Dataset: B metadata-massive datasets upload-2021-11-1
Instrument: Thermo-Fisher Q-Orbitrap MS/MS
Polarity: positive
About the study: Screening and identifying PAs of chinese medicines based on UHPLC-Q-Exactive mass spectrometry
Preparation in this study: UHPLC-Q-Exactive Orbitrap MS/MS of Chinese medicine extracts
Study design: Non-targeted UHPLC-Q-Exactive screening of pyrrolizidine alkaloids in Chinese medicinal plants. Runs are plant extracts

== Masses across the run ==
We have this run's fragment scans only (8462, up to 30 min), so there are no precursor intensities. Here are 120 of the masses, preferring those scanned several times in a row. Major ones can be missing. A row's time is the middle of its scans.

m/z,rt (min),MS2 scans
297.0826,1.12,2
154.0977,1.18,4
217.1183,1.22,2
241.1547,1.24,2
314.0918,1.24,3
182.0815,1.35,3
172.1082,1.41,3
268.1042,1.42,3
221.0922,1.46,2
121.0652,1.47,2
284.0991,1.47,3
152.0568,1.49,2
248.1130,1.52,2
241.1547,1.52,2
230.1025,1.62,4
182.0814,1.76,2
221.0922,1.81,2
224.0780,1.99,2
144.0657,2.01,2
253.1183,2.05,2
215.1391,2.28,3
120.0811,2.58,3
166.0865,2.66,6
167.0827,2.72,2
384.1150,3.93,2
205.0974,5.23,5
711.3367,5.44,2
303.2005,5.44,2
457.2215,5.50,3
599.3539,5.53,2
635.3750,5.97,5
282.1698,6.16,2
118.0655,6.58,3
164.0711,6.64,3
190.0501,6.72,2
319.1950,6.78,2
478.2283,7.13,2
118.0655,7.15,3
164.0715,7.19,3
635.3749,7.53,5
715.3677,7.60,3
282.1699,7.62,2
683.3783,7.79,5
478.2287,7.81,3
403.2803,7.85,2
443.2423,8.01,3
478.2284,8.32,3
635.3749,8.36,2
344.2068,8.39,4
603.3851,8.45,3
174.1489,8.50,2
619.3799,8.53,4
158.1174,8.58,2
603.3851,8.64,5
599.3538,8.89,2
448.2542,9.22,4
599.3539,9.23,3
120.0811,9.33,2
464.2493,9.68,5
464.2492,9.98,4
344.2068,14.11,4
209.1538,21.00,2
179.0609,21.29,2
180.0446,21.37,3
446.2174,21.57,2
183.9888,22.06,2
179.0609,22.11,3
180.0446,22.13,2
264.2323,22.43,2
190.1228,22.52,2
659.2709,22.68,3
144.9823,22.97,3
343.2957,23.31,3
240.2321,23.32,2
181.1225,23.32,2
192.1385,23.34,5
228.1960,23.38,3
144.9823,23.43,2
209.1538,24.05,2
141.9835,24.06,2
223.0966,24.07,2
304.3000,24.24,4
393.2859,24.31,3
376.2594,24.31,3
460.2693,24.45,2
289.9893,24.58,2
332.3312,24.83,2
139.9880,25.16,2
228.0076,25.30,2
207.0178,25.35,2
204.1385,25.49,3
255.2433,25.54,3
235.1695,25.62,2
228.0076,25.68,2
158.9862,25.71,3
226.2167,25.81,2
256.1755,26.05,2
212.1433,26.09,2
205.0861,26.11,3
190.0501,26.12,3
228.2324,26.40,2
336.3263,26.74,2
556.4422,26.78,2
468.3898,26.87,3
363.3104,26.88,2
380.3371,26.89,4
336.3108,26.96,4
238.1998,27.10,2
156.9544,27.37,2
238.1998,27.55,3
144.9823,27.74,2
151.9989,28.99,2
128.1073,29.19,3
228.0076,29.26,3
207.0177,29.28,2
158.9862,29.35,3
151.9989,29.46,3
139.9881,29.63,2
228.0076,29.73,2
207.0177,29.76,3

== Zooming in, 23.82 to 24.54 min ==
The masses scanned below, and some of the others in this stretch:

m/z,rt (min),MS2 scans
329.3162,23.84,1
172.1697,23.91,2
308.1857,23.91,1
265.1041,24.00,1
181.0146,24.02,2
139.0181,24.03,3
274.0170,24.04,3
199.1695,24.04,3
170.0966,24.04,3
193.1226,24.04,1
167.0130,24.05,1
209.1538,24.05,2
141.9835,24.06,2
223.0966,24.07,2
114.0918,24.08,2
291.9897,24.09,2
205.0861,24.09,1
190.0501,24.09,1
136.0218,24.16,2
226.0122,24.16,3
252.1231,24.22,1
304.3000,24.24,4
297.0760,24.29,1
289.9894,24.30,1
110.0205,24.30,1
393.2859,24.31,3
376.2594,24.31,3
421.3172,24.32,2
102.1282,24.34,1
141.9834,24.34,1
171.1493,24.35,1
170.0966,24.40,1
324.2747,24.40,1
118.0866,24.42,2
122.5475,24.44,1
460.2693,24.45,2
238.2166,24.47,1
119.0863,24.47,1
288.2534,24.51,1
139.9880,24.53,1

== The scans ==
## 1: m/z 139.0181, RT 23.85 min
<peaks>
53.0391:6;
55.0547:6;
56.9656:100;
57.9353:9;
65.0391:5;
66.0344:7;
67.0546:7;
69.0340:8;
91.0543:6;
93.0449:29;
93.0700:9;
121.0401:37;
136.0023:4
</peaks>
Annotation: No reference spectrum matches. No formula scored well. By mass alone: 66.0344 C4H4N+, 55.0547 C4H7+.

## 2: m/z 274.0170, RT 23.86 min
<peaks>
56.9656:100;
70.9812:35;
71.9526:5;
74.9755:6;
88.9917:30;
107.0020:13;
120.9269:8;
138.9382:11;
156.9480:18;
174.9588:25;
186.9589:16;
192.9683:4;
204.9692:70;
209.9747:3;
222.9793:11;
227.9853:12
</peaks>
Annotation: Likely inorganic or metal-containing ion.

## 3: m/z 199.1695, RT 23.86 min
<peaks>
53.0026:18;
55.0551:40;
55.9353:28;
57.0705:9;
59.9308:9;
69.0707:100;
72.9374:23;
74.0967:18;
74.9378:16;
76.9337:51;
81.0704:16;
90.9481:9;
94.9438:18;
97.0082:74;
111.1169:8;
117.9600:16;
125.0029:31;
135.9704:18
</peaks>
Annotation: Ion C12H23O2+, likely [M+H]+ of C12H22O2; structure open. Much of the strong signal is not assigned to this ion.

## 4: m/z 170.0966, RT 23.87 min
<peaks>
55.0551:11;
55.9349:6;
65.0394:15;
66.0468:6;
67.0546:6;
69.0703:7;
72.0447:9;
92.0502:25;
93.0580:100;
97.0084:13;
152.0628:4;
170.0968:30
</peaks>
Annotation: Composition C12H12N+; not identified further. Likely class: Benzene and substituted derivatives.
Peak assignments:
  55.0551 C4H7+
  65.0394 C5H5+
  67.0546 C5H7+
  92.0502 C6H6N+ loss of C6H6
  93.0580 C6H7N+•
  170.0968 C12H12N+ (precursor)

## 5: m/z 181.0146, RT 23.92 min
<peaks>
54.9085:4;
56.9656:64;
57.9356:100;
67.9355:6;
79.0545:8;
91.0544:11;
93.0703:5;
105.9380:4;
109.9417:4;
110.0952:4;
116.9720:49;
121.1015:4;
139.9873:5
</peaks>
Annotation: Likely inorganic or metal-containing ion.

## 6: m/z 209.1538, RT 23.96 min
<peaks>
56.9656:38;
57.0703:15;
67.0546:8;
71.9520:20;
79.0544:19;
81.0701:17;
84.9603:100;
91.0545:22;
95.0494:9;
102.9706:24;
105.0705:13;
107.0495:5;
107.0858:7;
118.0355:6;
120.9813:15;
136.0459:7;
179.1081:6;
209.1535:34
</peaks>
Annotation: Best ion formula, uncertain: C13H21O2+. Much of the strong signal is not assigned to this ion.

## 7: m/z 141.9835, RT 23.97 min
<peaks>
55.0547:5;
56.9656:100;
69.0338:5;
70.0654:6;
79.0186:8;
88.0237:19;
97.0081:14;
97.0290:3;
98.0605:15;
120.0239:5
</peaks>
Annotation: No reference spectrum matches. No formula scored well.

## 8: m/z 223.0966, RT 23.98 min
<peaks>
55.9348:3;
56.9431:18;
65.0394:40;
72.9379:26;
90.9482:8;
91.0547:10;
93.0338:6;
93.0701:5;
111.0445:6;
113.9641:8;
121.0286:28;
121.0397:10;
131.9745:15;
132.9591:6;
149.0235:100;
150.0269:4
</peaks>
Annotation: Ion C12H15O4+, likely [M+H]+ of C12H14O4; structure open.
Peak assignments:
  65.0394 C5H5+
  91.0547 C7H7+
  93.0338 C6H5O+
  93.0701 C7H9+
  111.0445 C6H7O2+
  121.0286 C7H5O2+
  149.0235 C8H5O3+ loss of C4H10O

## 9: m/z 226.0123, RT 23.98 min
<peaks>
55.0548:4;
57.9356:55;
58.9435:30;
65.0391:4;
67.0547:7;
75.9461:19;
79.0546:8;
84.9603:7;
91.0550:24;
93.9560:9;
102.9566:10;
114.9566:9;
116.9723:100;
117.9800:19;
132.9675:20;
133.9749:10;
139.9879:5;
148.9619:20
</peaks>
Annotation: Likely inorganic or metal-containing ion.

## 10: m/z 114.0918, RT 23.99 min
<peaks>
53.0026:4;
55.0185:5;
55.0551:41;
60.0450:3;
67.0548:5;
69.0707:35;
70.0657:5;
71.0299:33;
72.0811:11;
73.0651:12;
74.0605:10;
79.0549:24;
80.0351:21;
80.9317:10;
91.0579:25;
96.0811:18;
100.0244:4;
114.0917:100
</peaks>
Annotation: [M+H]+ of C6H11NO; best candidate, uncertain: Caprolactam, OC1=NCCCCC1.
Possible structures for C6H11NO [M+H]+ (probability):
  Caprolactam, OC1=NCCCCC1: 51%
  other: 49%
Peak assignments:
  53.0026 C3HO+
  55.0185 C3H3O+ loss of C3H9N
  55.0551 C4H7+ loss of C2H5NO
  60.0450 C2H6NO+ loss of C4H6
  67.0548 C5H7+ loss of CH5NO
  69.0707 C5H9+ loss of CH3NO
  70.0657 C4H8N+ loss of C2H4O
  72.0811 C4H10N+ loss of C2H2O
  73.0651 C4H9O+ loss of C2H3N
  74.0605 C3H8NO+ loss of C3H4
  79.0549 C6H7+ loss of H2O + NH3
  96.0811 C6H10N+ loss of H2O
  114.0917 C6H12NO+ (precursor)

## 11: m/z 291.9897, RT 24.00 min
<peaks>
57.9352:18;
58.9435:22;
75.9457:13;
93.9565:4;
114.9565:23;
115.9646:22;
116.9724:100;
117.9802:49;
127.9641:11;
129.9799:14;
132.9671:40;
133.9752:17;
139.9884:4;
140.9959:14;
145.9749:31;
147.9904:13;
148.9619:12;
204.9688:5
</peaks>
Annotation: Likely inorganic or metal-containing ion.

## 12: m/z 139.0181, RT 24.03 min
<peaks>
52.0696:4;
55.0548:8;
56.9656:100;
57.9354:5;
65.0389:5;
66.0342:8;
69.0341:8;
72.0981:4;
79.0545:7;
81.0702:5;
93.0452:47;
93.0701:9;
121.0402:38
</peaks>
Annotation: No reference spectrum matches. No formula scored well. By mass alone: 66.0342 C4H4N+, 65.0389 C5H5+, 55.0548 C4H7+.

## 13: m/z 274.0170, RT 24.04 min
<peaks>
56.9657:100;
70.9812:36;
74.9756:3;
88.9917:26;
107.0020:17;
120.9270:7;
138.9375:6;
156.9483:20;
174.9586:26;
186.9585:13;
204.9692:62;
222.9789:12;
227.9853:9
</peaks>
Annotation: Likely inorganic or metal-containing ion.

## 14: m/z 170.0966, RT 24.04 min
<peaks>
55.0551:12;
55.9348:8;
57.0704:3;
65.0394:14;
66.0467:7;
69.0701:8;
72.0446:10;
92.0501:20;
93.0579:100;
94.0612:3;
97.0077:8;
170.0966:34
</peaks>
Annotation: Composition C12H12N+; not identified further. Likely class: Benzene and substituted derivatives.
Peak assignments:
  55.0551 C4H7+
  65.0394 C5H5+
  92.0501 C6H6N+ loss of C6H6
  93.0579 C6H7N+•
  170.0966 C12H12N+ (precursor)

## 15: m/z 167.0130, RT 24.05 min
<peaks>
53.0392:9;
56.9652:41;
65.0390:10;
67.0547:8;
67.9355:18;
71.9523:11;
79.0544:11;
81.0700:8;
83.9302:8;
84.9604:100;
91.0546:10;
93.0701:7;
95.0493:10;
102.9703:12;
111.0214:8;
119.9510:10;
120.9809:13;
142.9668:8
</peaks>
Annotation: Reads as calcium adduct ion (CaC5H7N2O2+).

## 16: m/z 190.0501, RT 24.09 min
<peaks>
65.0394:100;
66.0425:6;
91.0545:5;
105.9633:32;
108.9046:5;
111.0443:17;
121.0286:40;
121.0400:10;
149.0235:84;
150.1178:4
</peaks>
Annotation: Composition C10H8NO3+; not identified further.
Peak assignments:
  65.0394 C5H5+
  91.0545 C7H7+ loss of C3HNO3
  121.0286 C7H5O2+ loss of C3H3NO
  149.0235 C8H5O3+ loss of C2H3N

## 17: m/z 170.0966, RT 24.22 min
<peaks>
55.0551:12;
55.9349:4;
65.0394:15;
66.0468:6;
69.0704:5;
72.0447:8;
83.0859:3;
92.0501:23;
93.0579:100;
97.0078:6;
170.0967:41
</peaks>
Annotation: Composition C12H12N+; not identified further. Likely class: Benzene and substituted derivatives.
Peak assignments:
  55.0551 C4H7+
  65.0394 C5H5+
  92.0501 C6H6N+ loss of C6H6
  93.0579 C6H7N+•
  170.0967 C12H12N+ (precursor)

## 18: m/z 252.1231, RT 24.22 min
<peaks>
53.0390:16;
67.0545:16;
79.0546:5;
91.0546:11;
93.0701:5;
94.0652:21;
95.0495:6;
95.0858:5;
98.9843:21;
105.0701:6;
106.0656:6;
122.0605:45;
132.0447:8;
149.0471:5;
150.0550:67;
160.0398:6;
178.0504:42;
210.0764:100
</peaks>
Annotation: Ion C13H18NO4+, likely [M+H]+ of C13H17NO4; structure open.
Peak assignments:
  53.0390 C4H5+
  67.0545 C5H7+
  79.0546 C6H7+
  91.0546 C7H7+
  93.0701 C7H9+
  94.0652 C6H8N+
  95.0495 C6H7O+
  95.0858 C7H11+
  105.0701 C8H9+
  106.0656 C7H8N+
  122.0605 C7H8NO+
  132.0447 C8H6NO+
  150.0550 C8H8NO2+
  178.0504 C9H8NO3+ loss of C4H10O
  210.0764 C10H12NO4+ loss of C3H6

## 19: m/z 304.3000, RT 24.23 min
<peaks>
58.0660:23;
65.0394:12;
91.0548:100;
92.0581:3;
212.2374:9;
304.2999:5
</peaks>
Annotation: [M]+ of C21H38N: Benzododecinium, CCCCCCCCCCCC[N+](C)(C)Cc1ccccc1, or an isomer much like it. Likely class: Benzene and substituted derivatives.
Peak assignments:
  58.0660 C3H8N+
  65.0394 C5H5+
  91.0548 C7H7+
  212.2374 C14H30N+ loss of C7H8
  304.2999 C21H38N+ (precursor)

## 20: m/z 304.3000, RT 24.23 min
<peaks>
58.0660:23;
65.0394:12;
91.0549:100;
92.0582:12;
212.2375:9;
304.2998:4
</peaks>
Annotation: [M]+ of C21H38N: Benzododecinium, CCCCCCCCCCCC[N+](C)(C)Cc1ccccc1, or an isomer much like it. Likely class: Benzene and substituted derivatives.
Possible structures for C21H38N [M]+ (probability):
  Benzododecinium, CCCCCCCCCCCC[N+](C)(C)Cc1ccccc1: 48%
  other: 52%
Peak assignments:
  58.0660 C3H8N+
  65.0394 C5H5+
  91.0549 C7H7+
  212.2375 C14H30N+ loss of C7H8
  304.2998 C21H38N+ (precursor)

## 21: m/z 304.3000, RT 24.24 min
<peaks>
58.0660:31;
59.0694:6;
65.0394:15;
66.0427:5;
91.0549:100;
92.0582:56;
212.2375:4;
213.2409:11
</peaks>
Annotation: [M]+ of C21H38N: Benzododecinium, CCCCCCCCCCCC[N+](C)(C)Cc1ccccc1, or an isomer much like it. Likely class: Benzene and substituted derivatives.
Peak assignments:
  58.0660 C3H8N+
  65.0394 C5H5+
  91.0549 C7H7+

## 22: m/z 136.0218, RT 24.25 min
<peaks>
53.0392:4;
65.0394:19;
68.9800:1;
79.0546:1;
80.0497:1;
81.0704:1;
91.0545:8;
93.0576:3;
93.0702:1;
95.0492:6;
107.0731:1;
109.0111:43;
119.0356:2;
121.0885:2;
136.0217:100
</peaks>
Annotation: Composition C7H6NS+; not identified further. Likely class: Benzothiazoles.
Peak assignments:
  65.0394 C5H5+ loss of C2HNS
  109.0111 C6H5S+ loss of HCN
  136.0217 C7H6NS+ (precursor)

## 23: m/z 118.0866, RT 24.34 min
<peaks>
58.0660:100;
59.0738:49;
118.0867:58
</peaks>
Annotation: Composition C5H12NO2+; not identified further. Likely class: Carboxylic acids and derivatives.
Peak assignments:
  58.0660 C3H8N+ loss of C2H4O2
  118.0867 C5H12NO2+ (precursor)

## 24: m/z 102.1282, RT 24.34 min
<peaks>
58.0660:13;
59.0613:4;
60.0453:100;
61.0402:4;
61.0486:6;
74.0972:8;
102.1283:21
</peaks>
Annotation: Composition C6H16N+; not identified further. Much of the strong signal is not assigned to this ion.

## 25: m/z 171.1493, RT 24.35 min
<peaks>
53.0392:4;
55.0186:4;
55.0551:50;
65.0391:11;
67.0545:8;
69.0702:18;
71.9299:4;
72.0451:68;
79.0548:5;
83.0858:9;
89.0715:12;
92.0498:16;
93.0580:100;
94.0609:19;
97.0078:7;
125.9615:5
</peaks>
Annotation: Ion C9H19N2O+, likely [M+H]+ of C9H18N2O; structure open.
Possible structures for C9H18N2O [M+H]+ (probability):
  3-Cyclohexyl-1,1-dimethylurea, CN(C)C(=O)NC1CCCCC1: 47%
  other: 53%
Peak assignments:
  55.0551 C4H7+
  65.0391 C5H5+
  67.0545 C5H7+
  69.0702 C5H9+
  72.0451 C3H6NO+ loss of C6H13N
  79.0548 C6H7+
  83.0858 C6H11+ loss of C3H8N2O
  89.0715 C3H9N2O+ loss of C6H10
  92.0498 C6H6N+
  93.0580 C6H7N+•

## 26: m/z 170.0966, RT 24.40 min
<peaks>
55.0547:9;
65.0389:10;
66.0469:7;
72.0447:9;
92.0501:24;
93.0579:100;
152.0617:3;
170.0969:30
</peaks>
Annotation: Composition C12H12N+; not identified further. Likely class: Benzene and substituted derivatives.
Peak assignments:
  55.0547 C4H7+
  65.0389 C5H5+
  92.0501 C6H6N+ loss of C6H6
  93.0579 C6H7N+•
  170.0969 C12H12N+ (precursor)

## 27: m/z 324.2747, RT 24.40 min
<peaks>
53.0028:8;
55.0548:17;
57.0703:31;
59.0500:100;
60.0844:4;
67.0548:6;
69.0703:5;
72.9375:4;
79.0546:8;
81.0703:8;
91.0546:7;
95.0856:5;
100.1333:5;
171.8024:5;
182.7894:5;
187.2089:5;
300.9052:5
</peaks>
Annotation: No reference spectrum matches. No formula scored well. By mass alone: 91.0546 C7H7+, 81.0703 C6H9+, 79.0546 C6H7+, 69.0703 C5H9+, 67.0548 C5H7+, 57.0703 C4H9+, 55.0548 C4H7+.

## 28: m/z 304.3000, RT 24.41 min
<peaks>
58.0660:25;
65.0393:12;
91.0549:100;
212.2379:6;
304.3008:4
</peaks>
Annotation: [M]+ of C21H38N: Benzododecinium, CCCCCCCCCCCC[N+](C)(C)Cc1ccccc1, or an isomer much like it. Likely class: Benzene and substituted derivatives.
Possible structures for C21H38N [M]+ (probability):
  Benzododecinium, CCCCCCCCCCCC[N+](C)(C)Cc1ccccc1: 48%
  other: 52%
Peak assignments:
  58.0660 C3H8N+
  65.0393 C5H5+
  91.0549 C7H7+
  212.2379 C14H30N+ loss of C7H8
  304.3008 C21H38N+ (precursor)

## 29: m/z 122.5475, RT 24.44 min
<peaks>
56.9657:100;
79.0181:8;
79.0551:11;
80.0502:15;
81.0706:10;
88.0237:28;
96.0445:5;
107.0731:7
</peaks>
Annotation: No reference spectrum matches. No formula scored well.

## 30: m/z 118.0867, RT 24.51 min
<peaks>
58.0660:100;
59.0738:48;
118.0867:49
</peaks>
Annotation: Composition C5H12NO2+; not identified further. Likely class: Carboxylic acids and derivatives.
Peak assignments:
  58.0660 C3H8N+ loss of C2H4O2
  118.0867 C5H12NO2+ (precursor)

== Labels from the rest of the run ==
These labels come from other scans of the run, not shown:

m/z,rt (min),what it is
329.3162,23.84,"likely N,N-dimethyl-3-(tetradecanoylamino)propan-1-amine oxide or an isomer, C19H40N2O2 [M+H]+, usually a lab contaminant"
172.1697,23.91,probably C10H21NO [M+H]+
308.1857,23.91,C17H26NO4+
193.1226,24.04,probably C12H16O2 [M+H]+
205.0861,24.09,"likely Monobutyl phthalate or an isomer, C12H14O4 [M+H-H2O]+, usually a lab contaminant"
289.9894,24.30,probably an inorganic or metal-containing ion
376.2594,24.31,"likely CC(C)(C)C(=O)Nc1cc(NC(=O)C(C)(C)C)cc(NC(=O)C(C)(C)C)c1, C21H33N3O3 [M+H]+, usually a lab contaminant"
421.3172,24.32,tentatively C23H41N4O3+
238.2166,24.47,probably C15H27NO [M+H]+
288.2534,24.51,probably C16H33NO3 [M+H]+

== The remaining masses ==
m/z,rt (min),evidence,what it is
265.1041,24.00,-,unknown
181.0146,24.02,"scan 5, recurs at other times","probably an inorganic or metal-containing ion (perhaps background, or a peak's tail)"
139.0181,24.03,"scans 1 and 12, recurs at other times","unknown (perhaps background, or a peak's tail)"
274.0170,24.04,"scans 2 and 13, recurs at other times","probably an inorganic or metal-containing ion (perhaps background, or a peak's tail)"
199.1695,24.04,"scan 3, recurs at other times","probably C12H22O2 [M+H]+ (the spectrum may be mixed) (perhaps background, or a peak's tail)"
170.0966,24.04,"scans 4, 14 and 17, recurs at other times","C12H12N+ (perhaps background, or a peak's tail)"
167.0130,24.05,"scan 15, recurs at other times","probably a calcium adduct ion (perhaps background, or a peak's tail)"
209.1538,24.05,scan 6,tentatively C13H21O2+ (the spectrum may be mixed)
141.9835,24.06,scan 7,unknown
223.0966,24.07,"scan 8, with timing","probably [M+H]+ of the molecule that gives 205.0861 (likely Monobutyl phthalate or an isomer), usually a lab contaminant"
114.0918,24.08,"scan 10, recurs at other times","tentatively Caprolactam, C6H11NO [M+H]+, usually a lab contaminant (perhaps background, or a peak's tail)"
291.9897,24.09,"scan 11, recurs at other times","probably an inorganic or metal-containing ion (perhaps background, or a peak's tail)"
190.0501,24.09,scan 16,C10H8NO3+
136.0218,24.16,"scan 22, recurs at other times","C7H6NS+ (perhaps background, or a peak's tail)"
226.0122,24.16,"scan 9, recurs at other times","probably an inorganic or metal-containing ion (perhaps background, or a peak's tail)"
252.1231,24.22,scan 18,probably C13H17NO4 [M+H]+
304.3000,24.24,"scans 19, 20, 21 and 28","Benzododecinium or an isomer, C21H38N [M]+, usually a lab contaminant"
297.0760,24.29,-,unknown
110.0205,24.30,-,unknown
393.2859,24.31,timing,"probably [M+NH4]+ of the molecule that gives 376.2594 (C21H33N3O3), usually a lab contaminant"
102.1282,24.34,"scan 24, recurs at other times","probably C6H16N+ (the spectrum may be mixed) (perhaps background, or a peak's tail)"
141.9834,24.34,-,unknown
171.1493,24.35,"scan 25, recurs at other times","probably C9H18N2O [M+H]+ (perhaps background, or a peak's tail)"
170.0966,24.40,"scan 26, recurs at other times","C12H12N+ (perhaps background, or a peak's tail)"
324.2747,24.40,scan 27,unknown
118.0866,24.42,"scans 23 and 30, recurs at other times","C5H12NO2+ (perhaps background, or a peak's tail)"
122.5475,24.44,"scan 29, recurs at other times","unknown (perhaps background, or a peak's tail)"
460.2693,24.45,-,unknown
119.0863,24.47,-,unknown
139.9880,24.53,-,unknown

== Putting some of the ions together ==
- At 24.09 min, 2 masses probably come from one molecule, likely Monobutyl phthalate or an isomer (C12H14O4), usually a lab contaminant: 205.0861 [M+H-H2O]+ and 223.0966 [M+H]+.
- At 24.31 min, 2 masses probably come from one molecule, likely CC(C)(C)C(=O)Nc1cc(NC(=O)C(C)(C)C)cc(NC(=O)C(C)(C)C)c1 (C21H33N3O3), usually a lab contaminant: 376.2594 [M+H]+ and 393.2859 [M+NH4]+.